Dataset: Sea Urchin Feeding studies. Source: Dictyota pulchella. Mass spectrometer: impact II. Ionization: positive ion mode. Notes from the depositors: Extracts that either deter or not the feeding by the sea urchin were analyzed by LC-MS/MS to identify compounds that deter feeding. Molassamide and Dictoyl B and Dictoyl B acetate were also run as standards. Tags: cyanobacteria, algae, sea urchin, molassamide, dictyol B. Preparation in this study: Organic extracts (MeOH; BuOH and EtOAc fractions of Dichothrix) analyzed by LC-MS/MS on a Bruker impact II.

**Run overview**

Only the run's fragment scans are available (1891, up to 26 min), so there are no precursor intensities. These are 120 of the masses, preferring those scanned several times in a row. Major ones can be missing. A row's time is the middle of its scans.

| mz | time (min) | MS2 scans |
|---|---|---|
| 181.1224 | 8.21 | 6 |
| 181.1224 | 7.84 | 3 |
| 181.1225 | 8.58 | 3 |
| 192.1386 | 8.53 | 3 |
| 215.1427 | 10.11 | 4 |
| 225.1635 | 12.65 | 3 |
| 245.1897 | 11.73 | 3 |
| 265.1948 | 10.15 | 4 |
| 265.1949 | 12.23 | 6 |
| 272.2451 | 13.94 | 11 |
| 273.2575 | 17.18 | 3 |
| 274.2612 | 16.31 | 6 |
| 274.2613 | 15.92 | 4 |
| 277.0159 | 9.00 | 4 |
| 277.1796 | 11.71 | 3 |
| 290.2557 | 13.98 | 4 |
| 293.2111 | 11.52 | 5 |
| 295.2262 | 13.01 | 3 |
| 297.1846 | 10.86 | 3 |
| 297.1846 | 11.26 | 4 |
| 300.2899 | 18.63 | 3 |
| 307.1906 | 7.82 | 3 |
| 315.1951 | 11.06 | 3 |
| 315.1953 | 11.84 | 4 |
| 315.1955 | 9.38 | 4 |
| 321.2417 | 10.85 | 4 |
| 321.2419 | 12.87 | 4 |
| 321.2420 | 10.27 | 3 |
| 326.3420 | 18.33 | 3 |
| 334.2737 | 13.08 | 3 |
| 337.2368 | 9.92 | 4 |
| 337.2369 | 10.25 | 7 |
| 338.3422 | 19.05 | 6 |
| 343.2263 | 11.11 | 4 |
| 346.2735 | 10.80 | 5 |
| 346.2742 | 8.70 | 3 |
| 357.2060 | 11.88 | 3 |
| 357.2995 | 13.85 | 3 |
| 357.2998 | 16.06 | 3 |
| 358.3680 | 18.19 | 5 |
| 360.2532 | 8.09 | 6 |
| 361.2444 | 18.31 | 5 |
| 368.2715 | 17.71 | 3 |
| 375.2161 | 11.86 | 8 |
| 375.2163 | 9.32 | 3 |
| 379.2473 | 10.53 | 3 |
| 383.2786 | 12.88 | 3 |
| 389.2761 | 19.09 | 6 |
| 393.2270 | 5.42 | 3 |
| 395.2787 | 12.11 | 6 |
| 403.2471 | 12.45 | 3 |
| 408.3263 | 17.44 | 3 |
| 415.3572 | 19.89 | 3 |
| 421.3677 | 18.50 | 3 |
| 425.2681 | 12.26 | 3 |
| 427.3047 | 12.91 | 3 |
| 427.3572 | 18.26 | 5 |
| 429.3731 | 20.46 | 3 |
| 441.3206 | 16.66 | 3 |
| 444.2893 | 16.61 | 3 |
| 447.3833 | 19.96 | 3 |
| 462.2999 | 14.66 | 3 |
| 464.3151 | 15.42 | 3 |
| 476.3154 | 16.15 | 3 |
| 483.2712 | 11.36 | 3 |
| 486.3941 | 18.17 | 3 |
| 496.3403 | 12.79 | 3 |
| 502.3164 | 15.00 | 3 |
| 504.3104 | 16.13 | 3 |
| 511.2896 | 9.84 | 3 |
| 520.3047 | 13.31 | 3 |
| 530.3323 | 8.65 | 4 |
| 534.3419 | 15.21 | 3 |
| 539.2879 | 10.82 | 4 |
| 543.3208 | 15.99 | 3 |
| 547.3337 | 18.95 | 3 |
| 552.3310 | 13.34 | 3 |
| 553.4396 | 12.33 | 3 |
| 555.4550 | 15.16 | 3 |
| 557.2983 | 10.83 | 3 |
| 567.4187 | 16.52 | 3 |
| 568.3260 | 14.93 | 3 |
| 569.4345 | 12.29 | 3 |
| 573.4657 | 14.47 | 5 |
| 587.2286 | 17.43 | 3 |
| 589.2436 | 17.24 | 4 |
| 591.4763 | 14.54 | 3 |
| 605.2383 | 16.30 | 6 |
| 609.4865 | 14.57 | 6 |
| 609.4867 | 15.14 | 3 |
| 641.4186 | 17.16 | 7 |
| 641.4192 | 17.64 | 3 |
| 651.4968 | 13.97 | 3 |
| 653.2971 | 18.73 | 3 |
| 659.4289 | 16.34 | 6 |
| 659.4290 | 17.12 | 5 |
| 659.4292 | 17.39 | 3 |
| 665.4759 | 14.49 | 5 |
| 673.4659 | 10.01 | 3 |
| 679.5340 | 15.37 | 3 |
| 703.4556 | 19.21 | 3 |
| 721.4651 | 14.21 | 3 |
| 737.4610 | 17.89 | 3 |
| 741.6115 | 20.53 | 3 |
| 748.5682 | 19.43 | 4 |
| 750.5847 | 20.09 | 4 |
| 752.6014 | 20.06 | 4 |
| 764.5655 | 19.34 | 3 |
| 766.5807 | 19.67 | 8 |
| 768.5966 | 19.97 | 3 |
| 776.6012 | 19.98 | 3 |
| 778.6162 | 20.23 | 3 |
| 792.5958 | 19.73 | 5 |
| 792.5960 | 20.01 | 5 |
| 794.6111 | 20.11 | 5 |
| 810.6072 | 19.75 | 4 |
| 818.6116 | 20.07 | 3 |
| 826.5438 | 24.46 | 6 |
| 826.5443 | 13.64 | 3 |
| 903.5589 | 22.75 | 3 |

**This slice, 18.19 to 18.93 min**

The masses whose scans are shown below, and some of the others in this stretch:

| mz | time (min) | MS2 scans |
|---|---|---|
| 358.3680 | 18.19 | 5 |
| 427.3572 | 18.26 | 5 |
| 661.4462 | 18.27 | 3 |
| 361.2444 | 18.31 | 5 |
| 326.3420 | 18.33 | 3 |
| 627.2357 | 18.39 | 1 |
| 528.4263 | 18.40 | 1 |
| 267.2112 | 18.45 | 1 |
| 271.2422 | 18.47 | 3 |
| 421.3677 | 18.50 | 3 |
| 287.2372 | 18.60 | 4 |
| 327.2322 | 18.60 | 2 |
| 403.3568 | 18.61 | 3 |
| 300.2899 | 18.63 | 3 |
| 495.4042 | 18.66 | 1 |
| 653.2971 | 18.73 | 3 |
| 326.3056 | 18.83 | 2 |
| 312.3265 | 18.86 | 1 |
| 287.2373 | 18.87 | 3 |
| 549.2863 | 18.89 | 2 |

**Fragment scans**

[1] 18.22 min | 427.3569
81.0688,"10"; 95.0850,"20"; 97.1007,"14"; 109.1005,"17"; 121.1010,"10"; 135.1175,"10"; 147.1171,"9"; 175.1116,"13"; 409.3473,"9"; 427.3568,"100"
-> Likely formula C29H46O2 ([M+H]+, ion C29H47O2+). Class: Steroids and steroid derivatives.
Peaks:
427.3568: precursor
175.1116: C12H15O+
109.1005: C8H13+
97.1007: C7H13+
95.0850: C7H11+
81.0688: C6H9+

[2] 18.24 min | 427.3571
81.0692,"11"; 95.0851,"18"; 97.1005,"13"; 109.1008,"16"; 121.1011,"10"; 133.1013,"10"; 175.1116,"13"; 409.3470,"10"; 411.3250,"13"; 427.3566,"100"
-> Likely formula C29H46O2 ([M+H]+, ion C29H47O2+). Class: Steroids and steroid derivatives.
Peaks:
427.3566: precursor
411.3250: C28H43O2+ (CH4 lost)
409.3470: C29H45O+ (H2O lost)
175.1116: C12H15O+
109.1008: C8H13+
97.1005: C7H13+
95.0851: C7H11+
81.0692: C6H9+

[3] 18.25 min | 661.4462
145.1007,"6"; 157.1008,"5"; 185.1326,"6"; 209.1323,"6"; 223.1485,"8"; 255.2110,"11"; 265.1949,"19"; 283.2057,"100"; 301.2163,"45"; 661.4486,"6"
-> Best ion formula, uncertain: C42H61O6+.
Peaks:
661.4486: precursor
301.2163: C20H29O2+
283.2057: C20H27O+
265.1949: C20H25+
255.2110: C19H27+
223.1485: C17H19+
209.1323: C16H17+

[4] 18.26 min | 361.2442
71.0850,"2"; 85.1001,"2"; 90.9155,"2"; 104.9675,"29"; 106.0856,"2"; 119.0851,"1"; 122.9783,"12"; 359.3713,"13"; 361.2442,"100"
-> Low-mass fragments fit 106.0856 C4H12NO2+, 71.0850 C5H11+.

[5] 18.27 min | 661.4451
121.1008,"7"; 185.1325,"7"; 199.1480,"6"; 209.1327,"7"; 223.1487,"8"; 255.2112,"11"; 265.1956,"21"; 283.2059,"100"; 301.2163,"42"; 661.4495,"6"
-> Best ion formula, uncertain: C42H61O6+.
Peaks:
661.4495: precursor
301.2163: C20H29O2+
283.2059: C20H27O+
209.1327: C16H17+
199.1480: C15H19+

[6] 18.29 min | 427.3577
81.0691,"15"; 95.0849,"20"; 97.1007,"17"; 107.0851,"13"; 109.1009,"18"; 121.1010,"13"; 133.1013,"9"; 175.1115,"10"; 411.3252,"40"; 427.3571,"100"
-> The ion is C29H47O2+. Class: Steroids and steroid derivatives.
Peaks:
427.3571: precursor
411.3252: C28H43O2+ (CH4 lost)
175.1115: C12H15O+
109.1009: C8H13+
107.0851: C8H11+
97.1007: C7H13+
95.0849: C7H11+
81.0691: C6H9+

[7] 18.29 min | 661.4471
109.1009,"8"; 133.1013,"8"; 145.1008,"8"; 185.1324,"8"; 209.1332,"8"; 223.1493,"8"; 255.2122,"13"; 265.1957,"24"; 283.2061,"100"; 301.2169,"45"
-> Best ion formula, uncertain: C42H61O6+.
Peaks:
283.2061: C20H27O+
109.1009: C8H13+

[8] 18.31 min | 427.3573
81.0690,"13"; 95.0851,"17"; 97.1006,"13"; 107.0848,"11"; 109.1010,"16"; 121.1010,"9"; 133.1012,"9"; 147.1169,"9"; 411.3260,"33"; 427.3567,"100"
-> The ion is C29H47O2+. Class: Steroids and steroid derivatives.
Peaks:
427.3567: precursor
411.3260: C28H43O2+ (CH4 lost)
109.1010: C8H13+
107.0848: C8H11+
97.1006: C7H13+
95.0851: C7H11+
81.0690: C6H9+

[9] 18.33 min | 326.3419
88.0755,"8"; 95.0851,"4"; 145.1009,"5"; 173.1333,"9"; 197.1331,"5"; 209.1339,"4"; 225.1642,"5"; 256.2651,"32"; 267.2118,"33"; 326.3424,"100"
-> Best ion formula, uncertain: C21H44NO+. The call may need more than this one scan.

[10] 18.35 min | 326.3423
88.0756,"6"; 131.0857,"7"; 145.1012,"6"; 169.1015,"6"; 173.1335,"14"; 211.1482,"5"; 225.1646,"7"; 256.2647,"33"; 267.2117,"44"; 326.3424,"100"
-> Low-mass fragments fit 88.0756 C4H10NO+.

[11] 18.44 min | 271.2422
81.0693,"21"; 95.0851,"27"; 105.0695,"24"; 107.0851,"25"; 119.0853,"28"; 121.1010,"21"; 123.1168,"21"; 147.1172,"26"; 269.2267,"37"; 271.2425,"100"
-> The ion is C20H31+.
Peaks:
271.2425: precursor
123.1168: C9H15+
119.0853: C9H11+
107.0851: C8H11+
105.0695: C8H9+
95.0851: C7H11+
81.0693: C6H9+

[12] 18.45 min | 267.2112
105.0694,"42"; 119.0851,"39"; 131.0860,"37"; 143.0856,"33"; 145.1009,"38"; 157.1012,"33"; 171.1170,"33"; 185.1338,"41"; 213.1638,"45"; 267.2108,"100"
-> Best ion formula, uncertain: C20H27+. This ion alone may not settle the call.
Peaks:
267.2108: precursor
213.1638: C16H21+ (C4H6 lost)
143.0856: C11H11+
119.0851: C9H11+
105.0694: C8H9+

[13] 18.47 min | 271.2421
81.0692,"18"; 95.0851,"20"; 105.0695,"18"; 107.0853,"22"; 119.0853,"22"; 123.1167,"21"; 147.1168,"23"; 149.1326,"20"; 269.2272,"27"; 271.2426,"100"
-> The ion is C20H31+.
Peaks:
271.2426: precursor
149.1326: C11H17+
123.1167: C9H15+
119.0853: C9H11+
107.0853: C8H11+
105.0695: C8H9+
95.0851: C7H11+
81.0692: C6H9+

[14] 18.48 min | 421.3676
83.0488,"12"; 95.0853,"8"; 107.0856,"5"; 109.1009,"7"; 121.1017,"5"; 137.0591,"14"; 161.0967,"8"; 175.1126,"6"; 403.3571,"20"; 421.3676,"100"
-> The ion is C27H49O3+.
Peaks:
421.3676: precursor
403.3571: C27H47O2+ (H2O lost)
137.0591: C8H9O2+
109.1009: C8H13+
107.0856: C8H11+
95.0853: C7H11+
83.0488: C5H7O+

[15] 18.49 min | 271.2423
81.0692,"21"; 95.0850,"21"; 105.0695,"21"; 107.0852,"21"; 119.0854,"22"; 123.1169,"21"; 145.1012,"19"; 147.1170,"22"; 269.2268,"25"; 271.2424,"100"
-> The ion is C20H31+.
Peaks:
271.2424: precursor
123.1169: C9H15+
119.0854: C9H11+
107.0852: C8H11+
105.0695: C8H9+
95.0850: C7H11+
81.0692: C6H9+

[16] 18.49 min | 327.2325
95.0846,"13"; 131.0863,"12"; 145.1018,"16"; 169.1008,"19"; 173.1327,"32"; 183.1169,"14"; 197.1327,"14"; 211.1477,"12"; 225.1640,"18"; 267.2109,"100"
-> The ion is C22H31O2+.
Peaks:
267.2109: C20H27+ (C2H4O2 lost)
225.1640: C17H21+
95.0846: C7H11+

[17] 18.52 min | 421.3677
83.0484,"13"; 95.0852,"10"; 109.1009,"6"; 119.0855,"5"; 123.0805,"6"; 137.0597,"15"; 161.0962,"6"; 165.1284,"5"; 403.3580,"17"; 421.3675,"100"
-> The ion is C27H49O3+.
Peaks:
421.3675: precursor
161.0962: C11H13O+
137.0597: C8H9O2+
123.0805: C8H11O+
119.0855: C9H11+
109.1009: C8H13+
95.0852: C7H11+
83.0484: C5H7O+

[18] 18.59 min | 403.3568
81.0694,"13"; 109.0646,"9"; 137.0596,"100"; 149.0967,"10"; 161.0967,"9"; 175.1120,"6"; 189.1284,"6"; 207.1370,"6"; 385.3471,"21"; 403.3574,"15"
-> The ion is C27H47O2+. Class: Prenol lipids.
Peaks:
403.3574: precursor
385.3471: C27H45O+ (H2O lost)
207.1370: C13H19O2+
175.1120: C12H15O+
137.0596: C8H9O2+
109.0646: C7H9O+
81.0694: C6H9+

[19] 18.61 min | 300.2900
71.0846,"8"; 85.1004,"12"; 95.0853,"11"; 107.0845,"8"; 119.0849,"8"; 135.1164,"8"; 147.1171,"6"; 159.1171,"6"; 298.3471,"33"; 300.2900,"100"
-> The ion is C18H38NO2+.
Peaks:
300.2900: precursor
119.0849: C9H11+
107.0845: C8H11+
95.0853: C7H11+
85.1004: C6H13+
71.0846: C5H11+

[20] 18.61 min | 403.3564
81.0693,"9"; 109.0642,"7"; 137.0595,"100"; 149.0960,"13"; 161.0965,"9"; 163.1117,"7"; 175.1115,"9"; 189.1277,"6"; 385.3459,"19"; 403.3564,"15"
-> The ion is C27H47O2+. Class: Prenol lipids.
Peaks:
403.3564: precursor
385.3459: C27H45O+ (H2O lost)
189.1277: C13H17O+
175.1115: C12H15O+
163.1117: C11H15O+
161.0965: C11H13O+
149.0960: C10H13O+
137.0595: C8H9O2+
109.0642: C7H9O+
81.0693: C6H9+

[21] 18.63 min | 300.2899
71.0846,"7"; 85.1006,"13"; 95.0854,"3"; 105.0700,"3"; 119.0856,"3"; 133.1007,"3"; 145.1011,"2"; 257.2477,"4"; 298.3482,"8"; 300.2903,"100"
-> The ion is C18H38NO2+.
Peaks:
300.2903: precursor
257.2477: C16H33O2+ (C2H5N lost)
119.0856: C9H11+
105.0700: C8H9+
95.0854: C7H11+
85.1006: C6H13+
71.0846: C5H11+

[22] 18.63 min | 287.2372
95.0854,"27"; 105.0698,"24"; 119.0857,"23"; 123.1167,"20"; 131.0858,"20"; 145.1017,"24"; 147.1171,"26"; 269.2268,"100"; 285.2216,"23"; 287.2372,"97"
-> The ion is C20H31O+.
Peaks:
287.2372: precursor
269.2268: C20H29+ (H2O lost)
123.1167: C9H15+
119.0857: C9H11+
105.0698: C8H9+
95.0854: C7H11+

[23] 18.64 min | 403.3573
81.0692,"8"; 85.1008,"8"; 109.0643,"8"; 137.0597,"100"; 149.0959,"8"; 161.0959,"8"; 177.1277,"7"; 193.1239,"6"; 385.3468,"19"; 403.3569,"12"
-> The ion is C27H47O2+. Class: Prenol lipids.
Peaks:
403.3569: precursor
385.3468: C27H45O+ (H2O lost)
177.1277: C12H17O+
161.0959: C11H13O+
149.0959: C10H13O+
137.0597: C8H9O2+
109.0643: C7H9O+
85.1008: C6H13+
81.0692: C6H9+

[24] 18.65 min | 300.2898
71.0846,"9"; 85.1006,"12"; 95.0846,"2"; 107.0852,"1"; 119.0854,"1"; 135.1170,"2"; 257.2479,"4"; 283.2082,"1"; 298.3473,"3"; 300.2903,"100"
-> The ion is C18H38NO2+.
Peaks:
300.2903: precursor
257.2479: C16H33O2+ (C2H5N lost)
119.0854: C9H11+
107.0852: C8H11+
95.0846: C7H11+
85.1006: C6H13+
71.0846: C5H11+

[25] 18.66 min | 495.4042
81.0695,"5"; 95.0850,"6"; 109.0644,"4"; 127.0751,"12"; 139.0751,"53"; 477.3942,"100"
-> Likely formula C30H54O5 ([M+H]+, ion C30H55O5+).
Peaks:
477.3942: C30H53O4+ (H2O lost)
139.0751: C8H11O2+
127.0751: C7H11O2+
109.0644: C7H9O+
95.0850: C7H11+
81.0695: C6H9+

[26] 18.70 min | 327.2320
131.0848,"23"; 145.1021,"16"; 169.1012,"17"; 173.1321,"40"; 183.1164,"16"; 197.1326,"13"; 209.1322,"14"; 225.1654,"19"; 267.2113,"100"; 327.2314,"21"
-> The ion is C22H31O2+.
Peaks:
327.2314: precursor
209.1322: C16H17+

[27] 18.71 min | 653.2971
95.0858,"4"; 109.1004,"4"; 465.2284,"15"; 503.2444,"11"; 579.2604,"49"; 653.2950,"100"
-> Likely formula C37H40N4O7 ([M+H]+, ion C37H41N4O7+). Class: Tetrapyrroles and derivatives. This scan alone may not settle the call.
Peaks:
653.2950: precursor
109.1004: C8H13+
95.0858: C7H11+
Possible structures for C37H40N4O7 [M+H]+ (probability):
C=Cc1c(C)c2cc3nc(c4c5nc(cc6[nH]c(cc1[nH]2)c(C)c6CC)C(C)=C5C(=O)OC4(OC)C(=O)OC)C(CCC(=O)OC)C3C, p=27%
C=Cc1c2[nH]c(c1C)C=C1N=C(C(=C(O)C(=O)OC)C3=NC(=CC4=NC(=C2)C(C)=C4CC)C(C)=C3C(=O)OC)C(CCC(=O)OC)C1C, p=22%
CCC1=C(C=O)c2cc3[nH]c(cc4nc(c5c6[nH]c(cc1n2)c(C)c6C(=O)C5(OC)C(=O)OC)C(CCC(=O)OC)C4C)c(C)c3CC (in silico), p=3%
other, p=48%

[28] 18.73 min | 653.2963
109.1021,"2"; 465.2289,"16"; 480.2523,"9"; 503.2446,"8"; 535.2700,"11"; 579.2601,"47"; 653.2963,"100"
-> Likely formula C37H40N4O7 ([M+H]+, ion C37H41N4O7+). Class: Tetrapyrroles and derivatives.
Peaks:
653.2963: precursor
535.2700: C33H35N4O3+
480.2523: C32H34NO3+
Possible structures for C37H40N4O7 [M+H]+ (probability):
C=Cc1c(C)c2cc3nc(c4c5nc(cc6[nH]c(cc1[nH]2)c(C)c6CC)C(C)=C5C(=O)OC4(OC)C(=O)OC)C(CCC(=O)OC)C3C, p=30%
C=Cc1c2[nH]c(c1C)C=C1N=C(C(=C(O)C(=O)OC)C3=NC(=CC4=NC(=C2)C(C)=C4CC)C(C)=C3C(=O)OC)C(CCC(=O)OC)C1C, p=24%
CCC1=C(C=O)c2cc3[nH]c(cc4nc(c5c6[nH]c(cc1n2)c(C)c6C(=O)C5(OC)C(=O)OC)C(CCC(=O)OC)C4C)c(C)c3CC (in silico), p=3%
other, p=43%

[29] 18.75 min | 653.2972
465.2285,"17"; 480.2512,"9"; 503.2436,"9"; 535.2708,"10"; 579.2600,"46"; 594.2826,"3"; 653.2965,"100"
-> Likely formula C37H40N4O7 ([M+H]+, ion C37H41N4O7+). Class: Tetrapyrroles and derivatives.
Peaks:
653.2965: precursor
480.2512: C32H34NO3+
Possible structures for C37H40N4O7 [M+H]+ (probability):
C=Cc1c(C)c2cc3nc(c4c5nc(cc6[nH]c(cc1[nH]2)c(C)c6CC)C(C)=C5C(=O)OC4(OC)C(=O)OC)C(CCC(=O)OC)C3C, p=30%
C=Cc1c2[nH]c(c1C)C=C1N=C(C(=C(O)C(=O)OC)C3=NC(=CC4=NC(=C2)C(C)=C4CC)C(C)=C3C(=O)OC)C(CCC(=O)OC)C1C, p=24%
CCC1=C(C=O)c2cc3[nH]c(cc4nc(c5c6[nH]c(cc1n2)c(C)c6C(=O)C5(OC)C(=O)OC)C(CCC(=O)OC)C4C)c(C)c3CC (in silico), p=3%
other, p=43%

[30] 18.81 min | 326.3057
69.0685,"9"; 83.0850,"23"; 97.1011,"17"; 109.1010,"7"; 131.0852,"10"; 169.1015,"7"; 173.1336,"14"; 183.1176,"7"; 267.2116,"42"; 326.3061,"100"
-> Best ion formula, uncertain: C20H40NO2+.

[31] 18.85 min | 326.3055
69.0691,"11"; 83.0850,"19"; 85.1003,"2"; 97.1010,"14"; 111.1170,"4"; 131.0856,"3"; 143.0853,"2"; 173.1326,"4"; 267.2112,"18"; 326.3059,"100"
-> Best ion formula, uncertain: C20H40NO2+.
Peaks:
326.3059: precursor
111.1170: C8H15+
97.1010: C7H13+
85.1003: C6H13+
83.0850: C6H11+
69.0691: C5H9+

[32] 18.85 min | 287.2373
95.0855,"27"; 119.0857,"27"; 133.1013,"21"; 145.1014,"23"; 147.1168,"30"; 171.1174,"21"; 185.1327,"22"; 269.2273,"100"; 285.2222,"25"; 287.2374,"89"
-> The ion is C20H31O+.
Peaks:
287.2374: precursor
119.0857: C9H11+
95.0855: C7H11+

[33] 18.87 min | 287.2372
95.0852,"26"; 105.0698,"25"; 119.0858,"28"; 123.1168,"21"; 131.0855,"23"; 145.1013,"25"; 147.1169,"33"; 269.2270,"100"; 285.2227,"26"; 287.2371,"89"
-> The ion is C20H31O+.
Peaks:
287.2371: precursor
123.1168: C9H15+
119.0858: C9H11+
105.0698: C8H9+
95.0852: C7H11+

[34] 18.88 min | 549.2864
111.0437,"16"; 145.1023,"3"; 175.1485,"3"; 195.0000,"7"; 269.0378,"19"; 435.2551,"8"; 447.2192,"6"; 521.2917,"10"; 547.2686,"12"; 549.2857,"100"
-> Precursor loses CO to 521.2917. Low-mass fragments fit 111.0437 C6H7O2+.

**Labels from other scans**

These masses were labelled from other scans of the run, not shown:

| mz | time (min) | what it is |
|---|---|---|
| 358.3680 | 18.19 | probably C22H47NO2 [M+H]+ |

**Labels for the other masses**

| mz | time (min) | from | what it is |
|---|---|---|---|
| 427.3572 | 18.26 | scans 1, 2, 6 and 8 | probably C29H46O2 [M+H]+ |
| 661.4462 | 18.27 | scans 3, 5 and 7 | tentatively C42H61O6+ |
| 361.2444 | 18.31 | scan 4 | unknown |
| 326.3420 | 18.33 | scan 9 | tentatively C21H44NO+ |
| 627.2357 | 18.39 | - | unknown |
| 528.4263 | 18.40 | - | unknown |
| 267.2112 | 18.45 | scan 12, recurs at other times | tentatively C20H27+ (perhaps background, or a peak's tail) |
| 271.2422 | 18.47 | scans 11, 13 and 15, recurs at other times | C20H31+ (perhaps background, or a peak's tail) |
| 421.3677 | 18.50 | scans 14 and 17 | C27H49O3+ |
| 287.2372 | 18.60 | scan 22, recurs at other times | C20H31O+ (perhaps background, or a peak's tail) |
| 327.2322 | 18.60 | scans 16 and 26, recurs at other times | C22H31O2+ (perhaps background, or a peak's tail) |
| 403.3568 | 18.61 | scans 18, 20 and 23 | C27H47O2+ |
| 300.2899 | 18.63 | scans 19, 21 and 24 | C18H38NO2+ |
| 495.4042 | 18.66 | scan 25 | probably C30H54O5 [M+H]+ |
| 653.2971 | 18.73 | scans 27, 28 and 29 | probably C37H40N4O7 [M+H]+ |
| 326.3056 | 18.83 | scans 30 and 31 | tentatively C20H40NO2+ |
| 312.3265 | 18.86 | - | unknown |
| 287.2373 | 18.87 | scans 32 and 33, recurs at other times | C20H31O+ (perhaps background, or a peak's tail) |
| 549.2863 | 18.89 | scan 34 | unknown |